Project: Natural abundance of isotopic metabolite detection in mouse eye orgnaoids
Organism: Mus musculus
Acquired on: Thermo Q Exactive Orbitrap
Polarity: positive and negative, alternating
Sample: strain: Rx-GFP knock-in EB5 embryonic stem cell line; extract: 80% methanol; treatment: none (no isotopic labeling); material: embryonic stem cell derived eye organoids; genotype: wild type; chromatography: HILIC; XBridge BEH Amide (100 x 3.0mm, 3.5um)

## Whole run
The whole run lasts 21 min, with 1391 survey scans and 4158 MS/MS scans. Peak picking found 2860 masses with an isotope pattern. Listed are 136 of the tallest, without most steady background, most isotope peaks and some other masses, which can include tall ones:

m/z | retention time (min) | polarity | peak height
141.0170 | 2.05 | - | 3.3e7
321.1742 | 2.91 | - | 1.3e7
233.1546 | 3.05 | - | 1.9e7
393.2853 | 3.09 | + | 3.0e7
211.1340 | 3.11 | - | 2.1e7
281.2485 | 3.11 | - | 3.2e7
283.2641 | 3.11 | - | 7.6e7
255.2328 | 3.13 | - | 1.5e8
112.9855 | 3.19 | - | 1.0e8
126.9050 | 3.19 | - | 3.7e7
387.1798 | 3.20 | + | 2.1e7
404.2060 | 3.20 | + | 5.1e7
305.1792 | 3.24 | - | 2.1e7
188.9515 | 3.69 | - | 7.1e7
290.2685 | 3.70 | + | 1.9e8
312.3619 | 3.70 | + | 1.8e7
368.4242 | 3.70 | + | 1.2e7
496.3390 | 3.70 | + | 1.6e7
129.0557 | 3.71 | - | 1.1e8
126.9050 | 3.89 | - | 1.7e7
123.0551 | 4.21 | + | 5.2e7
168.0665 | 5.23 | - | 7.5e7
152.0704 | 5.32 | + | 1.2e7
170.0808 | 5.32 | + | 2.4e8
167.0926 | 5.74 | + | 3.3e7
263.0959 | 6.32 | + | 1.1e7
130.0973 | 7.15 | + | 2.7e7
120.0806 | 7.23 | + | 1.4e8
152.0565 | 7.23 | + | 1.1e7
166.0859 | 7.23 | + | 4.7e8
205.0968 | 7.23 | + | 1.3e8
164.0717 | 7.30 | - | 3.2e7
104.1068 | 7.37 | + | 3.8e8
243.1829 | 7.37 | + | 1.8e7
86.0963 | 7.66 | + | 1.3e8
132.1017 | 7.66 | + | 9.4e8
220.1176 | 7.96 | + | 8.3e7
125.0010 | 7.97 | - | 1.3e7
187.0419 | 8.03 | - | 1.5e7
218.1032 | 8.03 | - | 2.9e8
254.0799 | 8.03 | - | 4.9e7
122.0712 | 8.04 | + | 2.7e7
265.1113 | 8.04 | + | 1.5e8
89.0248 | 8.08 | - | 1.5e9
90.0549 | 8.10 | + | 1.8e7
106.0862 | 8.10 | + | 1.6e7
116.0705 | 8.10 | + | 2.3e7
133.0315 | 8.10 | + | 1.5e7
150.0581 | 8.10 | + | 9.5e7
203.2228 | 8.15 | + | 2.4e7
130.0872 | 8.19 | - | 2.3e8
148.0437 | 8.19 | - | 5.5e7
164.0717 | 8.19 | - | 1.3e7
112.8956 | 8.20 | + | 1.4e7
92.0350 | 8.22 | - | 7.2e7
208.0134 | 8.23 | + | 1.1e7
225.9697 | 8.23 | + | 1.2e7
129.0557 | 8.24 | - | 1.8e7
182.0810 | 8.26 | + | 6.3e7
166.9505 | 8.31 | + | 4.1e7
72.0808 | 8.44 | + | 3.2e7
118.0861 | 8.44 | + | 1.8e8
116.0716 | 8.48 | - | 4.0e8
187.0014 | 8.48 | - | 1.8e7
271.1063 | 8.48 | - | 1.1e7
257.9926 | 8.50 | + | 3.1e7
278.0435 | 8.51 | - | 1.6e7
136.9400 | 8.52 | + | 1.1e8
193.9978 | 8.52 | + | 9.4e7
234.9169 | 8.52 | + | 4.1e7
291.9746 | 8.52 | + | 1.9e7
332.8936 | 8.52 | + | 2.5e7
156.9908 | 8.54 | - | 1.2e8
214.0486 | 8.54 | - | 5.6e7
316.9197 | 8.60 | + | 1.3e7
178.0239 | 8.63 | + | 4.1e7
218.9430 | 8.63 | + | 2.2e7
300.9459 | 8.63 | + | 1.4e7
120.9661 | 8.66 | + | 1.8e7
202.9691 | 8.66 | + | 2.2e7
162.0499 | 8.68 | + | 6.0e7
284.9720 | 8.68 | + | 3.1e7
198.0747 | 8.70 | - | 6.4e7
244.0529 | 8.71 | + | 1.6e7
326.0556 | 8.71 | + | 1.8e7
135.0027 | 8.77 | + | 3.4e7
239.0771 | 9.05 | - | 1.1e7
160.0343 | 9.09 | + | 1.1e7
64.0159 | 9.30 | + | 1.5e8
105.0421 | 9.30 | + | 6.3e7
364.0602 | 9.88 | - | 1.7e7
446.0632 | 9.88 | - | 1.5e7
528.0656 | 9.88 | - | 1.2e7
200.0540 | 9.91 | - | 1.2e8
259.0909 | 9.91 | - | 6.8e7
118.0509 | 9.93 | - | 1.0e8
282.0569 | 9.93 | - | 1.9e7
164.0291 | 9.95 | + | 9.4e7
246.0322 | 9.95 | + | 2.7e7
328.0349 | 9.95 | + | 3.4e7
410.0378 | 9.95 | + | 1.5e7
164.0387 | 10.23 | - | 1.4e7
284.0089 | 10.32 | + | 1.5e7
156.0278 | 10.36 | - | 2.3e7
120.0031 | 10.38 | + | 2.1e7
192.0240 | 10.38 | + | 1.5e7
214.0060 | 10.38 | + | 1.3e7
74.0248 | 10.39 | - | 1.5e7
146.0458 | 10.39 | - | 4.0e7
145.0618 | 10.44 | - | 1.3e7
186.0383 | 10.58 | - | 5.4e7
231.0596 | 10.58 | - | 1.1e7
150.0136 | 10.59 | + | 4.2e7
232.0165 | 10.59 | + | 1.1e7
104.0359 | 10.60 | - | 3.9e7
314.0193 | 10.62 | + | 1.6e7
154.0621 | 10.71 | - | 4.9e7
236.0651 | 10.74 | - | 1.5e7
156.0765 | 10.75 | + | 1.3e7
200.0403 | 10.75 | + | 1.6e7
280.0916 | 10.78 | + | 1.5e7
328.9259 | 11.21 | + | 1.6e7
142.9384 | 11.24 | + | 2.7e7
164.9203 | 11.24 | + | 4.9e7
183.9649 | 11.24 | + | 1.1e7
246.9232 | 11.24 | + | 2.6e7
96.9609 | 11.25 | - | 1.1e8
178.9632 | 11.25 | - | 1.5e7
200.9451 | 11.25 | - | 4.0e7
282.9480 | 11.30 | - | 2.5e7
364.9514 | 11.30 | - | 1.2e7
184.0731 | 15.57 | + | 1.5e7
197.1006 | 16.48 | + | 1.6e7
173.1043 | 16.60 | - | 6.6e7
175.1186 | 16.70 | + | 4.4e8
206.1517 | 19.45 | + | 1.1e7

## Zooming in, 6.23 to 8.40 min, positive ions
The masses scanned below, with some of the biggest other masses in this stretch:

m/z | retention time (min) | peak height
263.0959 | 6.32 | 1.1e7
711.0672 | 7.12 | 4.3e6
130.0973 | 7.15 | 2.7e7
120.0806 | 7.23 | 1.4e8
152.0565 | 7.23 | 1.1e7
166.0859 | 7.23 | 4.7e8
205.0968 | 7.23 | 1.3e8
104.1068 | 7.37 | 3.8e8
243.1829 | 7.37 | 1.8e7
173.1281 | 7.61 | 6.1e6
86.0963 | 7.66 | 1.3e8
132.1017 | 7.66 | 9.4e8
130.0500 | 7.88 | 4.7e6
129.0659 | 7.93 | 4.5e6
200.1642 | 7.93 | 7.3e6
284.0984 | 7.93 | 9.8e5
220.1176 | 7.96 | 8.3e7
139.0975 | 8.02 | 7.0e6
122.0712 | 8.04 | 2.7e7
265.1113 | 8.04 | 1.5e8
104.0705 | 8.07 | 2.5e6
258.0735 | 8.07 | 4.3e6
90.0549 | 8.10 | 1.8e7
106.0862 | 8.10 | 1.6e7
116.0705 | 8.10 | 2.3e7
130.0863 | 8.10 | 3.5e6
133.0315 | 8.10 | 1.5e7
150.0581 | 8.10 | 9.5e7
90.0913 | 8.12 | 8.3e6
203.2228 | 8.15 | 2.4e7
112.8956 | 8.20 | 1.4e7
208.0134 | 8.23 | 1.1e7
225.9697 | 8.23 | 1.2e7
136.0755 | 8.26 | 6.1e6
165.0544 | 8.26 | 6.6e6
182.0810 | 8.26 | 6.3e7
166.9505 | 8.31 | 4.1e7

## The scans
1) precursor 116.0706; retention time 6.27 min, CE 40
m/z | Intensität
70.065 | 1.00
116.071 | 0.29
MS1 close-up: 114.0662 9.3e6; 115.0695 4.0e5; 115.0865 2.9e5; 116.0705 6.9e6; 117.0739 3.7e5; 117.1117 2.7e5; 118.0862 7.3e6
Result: Ion formula C5H10NO2+; adduct and structure open. Estimated probability 0.98. Class: Carboxylic acids and derivatives. This scan alone may not settle the call.
Peak assignments: 70.065: C4H8N+ (loss of CH2O2); 116.071: C5H10NO2+ precursor
Possible structures for C5H9NO2 [M+H]+ (probability): 31% Proline, O=C(O)C1CCCN1; 3% Allylglycine, C=CCC(N)C(=O)O; 66% other

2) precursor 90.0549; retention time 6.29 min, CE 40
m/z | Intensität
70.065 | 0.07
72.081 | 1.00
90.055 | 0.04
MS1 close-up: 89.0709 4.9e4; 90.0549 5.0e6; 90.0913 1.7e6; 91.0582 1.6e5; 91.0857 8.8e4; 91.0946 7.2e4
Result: Ion formula C3H8NO2+; adduct and structure open. Some main peaks are unassigned, so the spectrum may be mixed.

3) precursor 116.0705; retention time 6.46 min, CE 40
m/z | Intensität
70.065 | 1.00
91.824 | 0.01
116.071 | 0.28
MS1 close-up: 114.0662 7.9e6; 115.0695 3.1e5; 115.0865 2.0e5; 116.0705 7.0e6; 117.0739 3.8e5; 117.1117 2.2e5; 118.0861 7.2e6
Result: Ion formula C5H10NO2+; adduct and structure open. Estimated probability 0.98. Class: Carboxylic acids and derivatives. This scan alone may not settle the call.
Peak assignments: 70.065: C4H8N+ (loss of CH2O2); 116.071: C5H10NO2+ precursor
Possible structures for C5H9NO2 [M+H]+ (probability): 31% Proline, O=C(O)C1CCCN1; 3% Allylglycine, C=CCC(N)C(=O)O; 66% other

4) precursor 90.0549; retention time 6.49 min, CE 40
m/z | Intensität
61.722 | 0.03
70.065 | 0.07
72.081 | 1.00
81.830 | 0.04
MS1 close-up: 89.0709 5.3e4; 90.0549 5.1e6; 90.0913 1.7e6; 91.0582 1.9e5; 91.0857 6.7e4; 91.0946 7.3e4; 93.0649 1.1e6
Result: Ion formula C3H8NO2+; adduct and structure open. Some main peaks are unassigned, so the spectrum may be mixed.

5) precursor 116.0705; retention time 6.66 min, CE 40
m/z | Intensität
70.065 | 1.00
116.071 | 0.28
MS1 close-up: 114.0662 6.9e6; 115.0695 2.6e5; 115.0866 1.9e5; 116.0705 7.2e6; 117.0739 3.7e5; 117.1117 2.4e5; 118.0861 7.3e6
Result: Ion C5H10NO2+, likely [M+H]+ of C5H9NO2; structure open. This scan alone may not settle the call. Estimated probability 0.83.
Peak assignments: 70.065: C4H8N+ (loss of CH2O2); 116.071: C5H10NO2+ precursor

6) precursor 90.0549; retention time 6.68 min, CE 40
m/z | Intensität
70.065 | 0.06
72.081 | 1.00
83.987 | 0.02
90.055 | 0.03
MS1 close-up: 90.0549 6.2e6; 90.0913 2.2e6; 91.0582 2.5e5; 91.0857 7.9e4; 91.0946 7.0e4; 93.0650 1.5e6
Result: Ion formula probably C3H8NO2+. Some main peaks are unassigned, so the spectrum may be mixed.

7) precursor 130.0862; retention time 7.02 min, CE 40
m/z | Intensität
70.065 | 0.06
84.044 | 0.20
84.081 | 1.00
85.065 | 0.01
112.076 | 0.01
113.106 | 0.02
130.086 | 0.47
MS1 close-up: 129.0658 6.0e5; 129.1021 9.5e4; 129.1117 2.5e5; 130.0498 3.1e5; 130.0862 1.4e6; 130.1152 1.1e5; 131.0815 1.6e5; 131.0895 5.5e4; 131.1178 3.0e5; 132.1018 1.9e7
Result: Ion formula C6H12NO2+; adduct and structure open. Estimated probability 1.00. Class: Carboxylic acids and derivatives.
Peak assignments: 70.065: C4H8N+ (loss of C2H4O2); 84.044: C4H6NO+ (loss of C2H6O); 84.081: C5H10N+ (loss of CH2O2); 130.086: C6H12NO2+ precursor

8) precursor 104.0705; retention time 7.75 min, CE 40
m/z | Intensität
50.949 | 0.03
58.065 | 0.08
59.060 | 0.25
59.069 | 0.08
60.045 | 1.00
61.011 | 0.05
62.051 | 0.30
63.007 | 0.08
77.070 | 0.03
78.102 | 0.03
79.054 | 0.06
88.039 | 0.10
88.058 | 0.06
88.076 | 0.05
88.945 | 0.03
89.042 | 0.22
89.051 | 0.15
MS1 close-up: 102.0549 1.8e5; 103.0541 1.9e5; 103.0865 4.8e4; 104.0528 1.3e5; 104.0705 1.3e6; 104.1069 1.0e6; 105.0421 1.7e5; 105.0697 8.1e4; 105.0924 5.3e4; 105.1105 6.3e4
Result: Ion formula C4H10NO2+; adduct and structure open. Estimated probability 0.99.
Peak assignments: 58.065: C3H8N+ (loss of CH2O2); 60.045: C2H6NO+ (loss of C2H4O); 88.039: C3H6NO2+ (loss of CH4)

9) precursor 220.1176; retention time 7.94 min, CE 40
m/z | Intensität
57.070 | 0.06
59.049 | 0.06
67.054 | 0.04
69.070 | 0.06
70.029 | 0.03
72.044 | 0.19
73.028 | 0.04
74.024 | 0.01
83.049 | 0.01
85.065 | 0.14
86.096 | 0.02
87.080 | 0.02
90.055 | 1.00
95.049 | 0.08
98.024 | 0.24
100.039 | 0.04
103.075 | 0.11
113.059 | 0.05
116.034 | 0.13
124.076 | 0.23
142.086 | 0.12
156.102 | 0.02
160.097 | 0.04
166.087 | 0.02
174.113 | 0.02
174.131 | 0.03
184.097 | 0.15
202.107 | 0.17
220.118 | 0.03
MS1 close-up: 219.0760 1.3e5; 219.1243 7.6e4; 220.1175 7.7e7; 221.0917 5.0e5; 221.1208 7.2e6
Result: pantothenic acid, C9H17NO5, [M+H]+, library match (level 2). SMILES C(CC(=O)O)NC(=O)C(O)C(C)(C)CO.
Peak assignments: 57.070: C4H9+; 59.049: C3H7O+; 67.054: C5H7+; 69.070: C5H9+; 70.029: C3H4NO+; 72.044: C3H6NO+; 73.028: C3H5O2+; 74.024: C2H4NO2+; 83.049: C5H7O+; 85.065: C5H9O+; 86.096: C5H12N+; 87.080: C5H11O+; 90.055: C3H8NO2+; 95.049: C6H7O+; 98.024: C4H4NO2+; 100.039: C4H6NO2+; 103.075: C5H11O2+; 113.059: C6H9O2+; 116.034: C4H6NO3+; 124.076: C7H10NO+; 142.086: C7H12NO2+ (loss of C2H6O3); 156.102: C8H14NO2+ (loss of CH2O2 + H2O); 160.097: C7H14NO3+ (loss of C2H4O2); 166.087: C9H12NO2+ (loss of 3 H2O); 174.113: C8H16NO3+ (loss of CH2O2); 184.097: C9H14NO3+ (loss of 2 H2O); 202.107: C9H16NO4+ (loss of H2O); 220.118: C9H18NO5+ precursor

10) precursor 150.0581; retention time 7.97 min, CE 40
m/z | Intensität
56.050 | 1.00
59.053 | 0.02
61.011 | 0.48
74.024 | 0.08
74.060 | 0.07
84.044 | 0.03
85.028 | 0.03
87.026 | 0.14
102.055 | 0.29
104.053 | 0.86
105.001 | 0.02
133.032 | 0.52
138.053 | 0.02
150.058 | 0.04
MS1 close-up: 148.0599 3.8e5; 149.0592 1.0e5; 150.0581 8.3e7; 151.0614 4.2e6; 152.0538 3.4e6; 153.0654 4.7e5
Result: Putatively Methionine (C5H11NO2S, [M+H]+): CSCCC(N)C(=O)O.
Peak assignments: 56.050: C3H6N+ (loss of C2H6O2S); 61.011: C2H5S+ (loss of C3H7NO2); 74.024: C2H4NO2+ (loss of C3H8S); 74.060: C3H8NO+ (loss of C2H4OS); 84.044: C4H6NO+; 85.028: C4H5O2+; 87.026: C4H7S+ (loss of CH5NO2); 102.055: C4H8NO2+ (loss of CH4S); 104.053: C4H10NS+ (loss of CH2O2); 133.032: C5H9O2S+ (loss of NH3); 150.058: C5H12NO2S+ precursor

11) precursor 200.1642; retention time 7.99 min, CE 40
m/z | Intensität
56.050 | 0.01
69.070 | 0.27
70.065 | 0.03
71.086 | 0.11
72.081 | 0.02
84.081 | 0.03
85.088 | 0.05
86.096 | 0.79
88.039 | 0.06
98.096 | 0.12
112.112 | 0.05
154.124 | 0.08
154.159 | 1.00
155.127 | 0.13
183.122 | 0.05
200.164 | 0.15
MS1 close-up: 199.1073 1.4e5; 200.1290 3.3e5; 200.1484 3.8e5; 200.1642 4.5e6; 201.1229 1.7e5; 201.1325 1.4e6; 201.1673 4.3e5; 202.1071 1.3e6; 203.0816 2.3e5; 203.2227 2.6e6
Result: Ion formula C11H22NO2+; adduct and structure open. Estimated probability 1.00. Class: Carboxylic acids and derivatives.
Peak assignments: 69.070: C5H9+; 71.086: C5H11+; 86.096: C5H12N+; 88.039: C3H6NO2+; 98.096: C6H12N+; 112.112: C7H14N+ (loss of C4H8O2); 154.159: C10H20N+ (loss of CH2O2); 200.164: C11H22NO2+ precursor

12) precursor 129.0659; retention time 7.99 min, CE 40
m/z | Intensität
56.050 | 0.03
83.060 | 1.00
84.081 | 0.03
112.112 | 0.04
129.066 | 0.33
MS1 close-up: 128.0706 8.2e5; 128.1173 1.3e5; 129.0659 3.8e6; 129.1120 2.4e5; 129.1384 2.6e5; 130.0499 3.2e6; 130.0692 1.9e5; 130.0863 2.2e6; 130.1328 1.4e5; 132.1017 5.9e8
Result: Ion formula C5H9N2O2+; adduct and structure open. Estimated probability 1.00. Class: Carboxylic acids and derivatives.
Peak assignments: 83.060: C4H7N2+ (loss of CH2O2); 129.066: C5H9N2O2+ precursor

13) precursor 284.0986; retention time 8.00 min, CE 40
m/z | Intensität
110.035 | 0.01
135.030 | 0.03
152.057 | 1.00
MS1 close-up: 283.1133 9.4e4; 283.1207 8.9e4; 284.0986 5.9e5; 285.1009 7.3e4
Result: Ion formula C10H14N5O5+; adduct and structure open. Estimated probability 1.00.
Peak assignments: 152.057: C5H6N5O+

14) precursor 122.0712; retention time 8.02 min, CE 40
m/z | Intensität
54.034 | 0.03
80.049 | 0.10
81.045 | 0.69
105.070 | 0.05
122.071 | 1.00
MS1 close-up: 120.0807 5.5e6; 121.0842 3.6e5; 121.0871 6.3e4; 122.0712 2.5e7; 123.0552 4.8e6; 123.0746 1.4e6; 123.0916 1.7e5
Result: Ion formula C6H8N3+; adduct and structure open. Estimated probability 1.00.
Peak assignments: 54.034: C3H4N+ (loss of C3H4N2); 80.049: C5H6N+ (loss of CH2N2); 81.045: C4H5N2+ (loss of C2H3N); 122.071: C6H8N3+ precursor

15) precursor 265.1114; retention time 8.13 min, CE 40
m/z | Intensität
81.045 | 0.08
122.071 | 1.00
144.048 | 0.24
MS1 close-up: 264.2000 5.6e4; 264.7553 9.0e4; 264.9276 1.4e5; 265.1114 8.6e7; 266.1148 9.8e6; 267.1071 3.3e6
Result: Ion formula C12H17N4OS+; adduct and structure open. Estimated probability 1.00. Class: Diazines.
Peak assignments: 81.045: C4H5N2+; 122.071: C6H8N3+; 144.048: C6H10NOS+

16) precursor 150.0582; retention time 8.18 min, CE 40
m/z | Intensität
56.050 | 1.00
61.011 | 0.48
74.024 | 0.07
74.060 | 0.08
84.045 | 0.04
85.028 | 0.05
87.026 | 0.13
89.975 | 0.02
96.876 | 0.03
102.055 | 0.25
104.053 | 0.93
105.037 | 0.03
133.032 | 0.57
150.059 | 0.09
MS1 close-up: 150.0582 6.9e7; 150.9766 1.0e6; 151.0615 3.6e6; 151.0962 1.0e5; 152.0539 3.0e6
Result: [M+H]+, C5H11NO2S, CSCCC(N)C(=O)O, Methionine [level 2].
Peak assignments: 56.050: C3H6N+ (loss of C2H6O2S); 61.011: C2H5S+ (loss of C3H7NO2); 74.024: C2H4NO2+ (loss of C3H8S); 74.060: C3H8NO+ (loss of C2H4OS); 84.045: C4H6NO+; 85.028: C4H5O2+; 87.026: C4H7S+ (loss of CH5NO2); 102.055: C4H8NO2+ (loss of CH4S); 104.053: C4H10NS+ (loss of CH2O2); 105.037: C4H9OS+ (loss of CH3NO); 133.032: C5H9O2S+ (loss of NH3); 150.059: C5H12NO2S+ precursor

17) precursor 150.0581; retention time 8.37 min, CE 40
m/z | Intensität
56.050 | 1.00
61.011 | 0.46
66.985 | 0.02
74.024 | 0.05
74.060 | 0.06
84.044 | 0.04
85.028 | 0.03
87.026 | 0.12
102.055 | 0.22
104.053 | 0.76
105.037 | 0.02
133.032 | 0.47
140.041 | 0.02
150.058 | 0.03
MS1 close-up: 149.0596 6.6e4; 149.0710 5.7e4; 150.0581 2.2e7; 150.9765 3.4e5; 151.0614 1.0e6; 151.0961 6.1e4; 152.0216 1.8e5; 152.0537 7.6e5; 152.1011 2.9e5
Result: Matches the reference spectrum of Methionine. Formula C5H11NO2S, ion [M+H]+, structure CSCCC(N)C(=O)O.
Peak assignments: 56.050: C3H6N+ (loss of C2H6O2S); 61.011: C2H5S+ (loss of C3H7NO2); 74.024: C2H4NO2+ (loss of C3H8S); 74.060: C3H8NO+ (loss of C2H4OS); 84.044: C4H6NO+; 85.028: C4H5O2+; 87.026: C4H7S+ (loss of CH5NO2); 102.055: C4H8NO2+ (loss of CH4S); 104.053: C4H10NS+ (loss of CH2O2); 105.037: C4H9OS+ (loss of CH3NO); 133.032: C5H9O2S+ (loss of NH3); 150.058: C5H12NO2S+ precursor

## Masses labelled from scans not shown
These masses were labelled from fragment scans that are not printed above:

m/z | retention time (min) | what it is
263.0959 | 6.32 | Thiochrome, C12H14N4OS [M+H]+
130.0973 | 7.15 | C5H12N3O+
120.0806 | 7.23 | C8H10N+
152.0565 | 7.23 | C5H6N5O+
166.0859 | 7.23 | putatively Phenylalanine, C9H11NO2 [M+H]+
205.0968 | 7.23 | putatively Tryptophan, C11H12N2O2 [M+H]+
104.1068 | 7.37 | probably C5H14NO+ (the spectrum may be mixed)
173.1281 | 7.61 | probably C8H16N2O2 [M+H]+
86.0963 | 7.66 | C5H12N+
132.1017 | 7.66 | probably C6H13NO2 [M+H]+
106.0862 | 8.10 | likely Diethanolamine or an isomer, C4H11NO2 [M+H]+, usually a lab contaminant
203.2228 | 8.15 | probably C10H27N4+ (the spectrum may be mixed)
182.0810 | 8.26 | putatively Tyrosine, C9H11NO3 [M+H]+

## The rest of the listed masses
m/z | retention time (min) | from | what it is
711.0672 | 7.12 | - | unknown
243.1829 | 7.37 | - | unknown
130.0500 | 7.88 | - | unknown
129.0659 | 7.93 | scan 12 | C5H9N2O2+
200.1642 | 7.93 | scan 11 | C11H22NO2+
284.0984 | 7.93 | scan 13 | C10H14N5O5+
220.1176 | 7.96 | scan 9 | putatively pantothenic acid, C9H17NO5 [M+H]+
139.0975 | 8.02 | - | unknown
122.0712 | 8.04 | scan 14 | C6H8N3+
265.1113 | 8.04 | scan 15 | C12H17N4OS+
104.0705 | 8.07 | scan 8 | C4H10NO2+
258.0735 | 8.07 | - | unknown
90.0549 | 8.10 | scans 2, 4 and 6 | probably C3H8NO2+ (the spectrum may be mixed)
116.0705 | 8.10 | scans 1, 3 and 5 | probably C5H9NO2 [M+H]+
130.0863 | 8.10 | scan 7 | C6H12NO2+
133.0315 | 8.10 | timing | probably [M+H-NH3]+ of the molecule that gives 150.0581 (putatively Methionine)
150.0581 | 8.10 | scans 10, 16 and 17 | putatively Methionine, C5H11NO2S [M+H]+
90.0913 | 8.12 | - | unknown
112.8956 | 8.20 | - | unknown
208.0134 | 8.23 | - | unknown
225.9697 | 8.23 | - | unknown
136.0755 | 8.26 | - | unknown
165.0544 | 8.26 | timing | probably [M+H-NH3]+ of the molecule that gives 182.0810 (putatively Tyrosine)
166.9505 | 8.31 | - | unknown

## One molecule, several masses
- At 8.10 min, 2 masses probably come from one molecule, putatively Methionine (C5H11NO2S): 150.0581 [M+H]+ and 133.0315 [M+H-NH3]+.
- At 8.26 min, 2 masses probably come from one molecule, putatively Tyrosine (C9H11NO3): 182.0810 [M+H]+ and 165.0544 [M+H-NH3]+.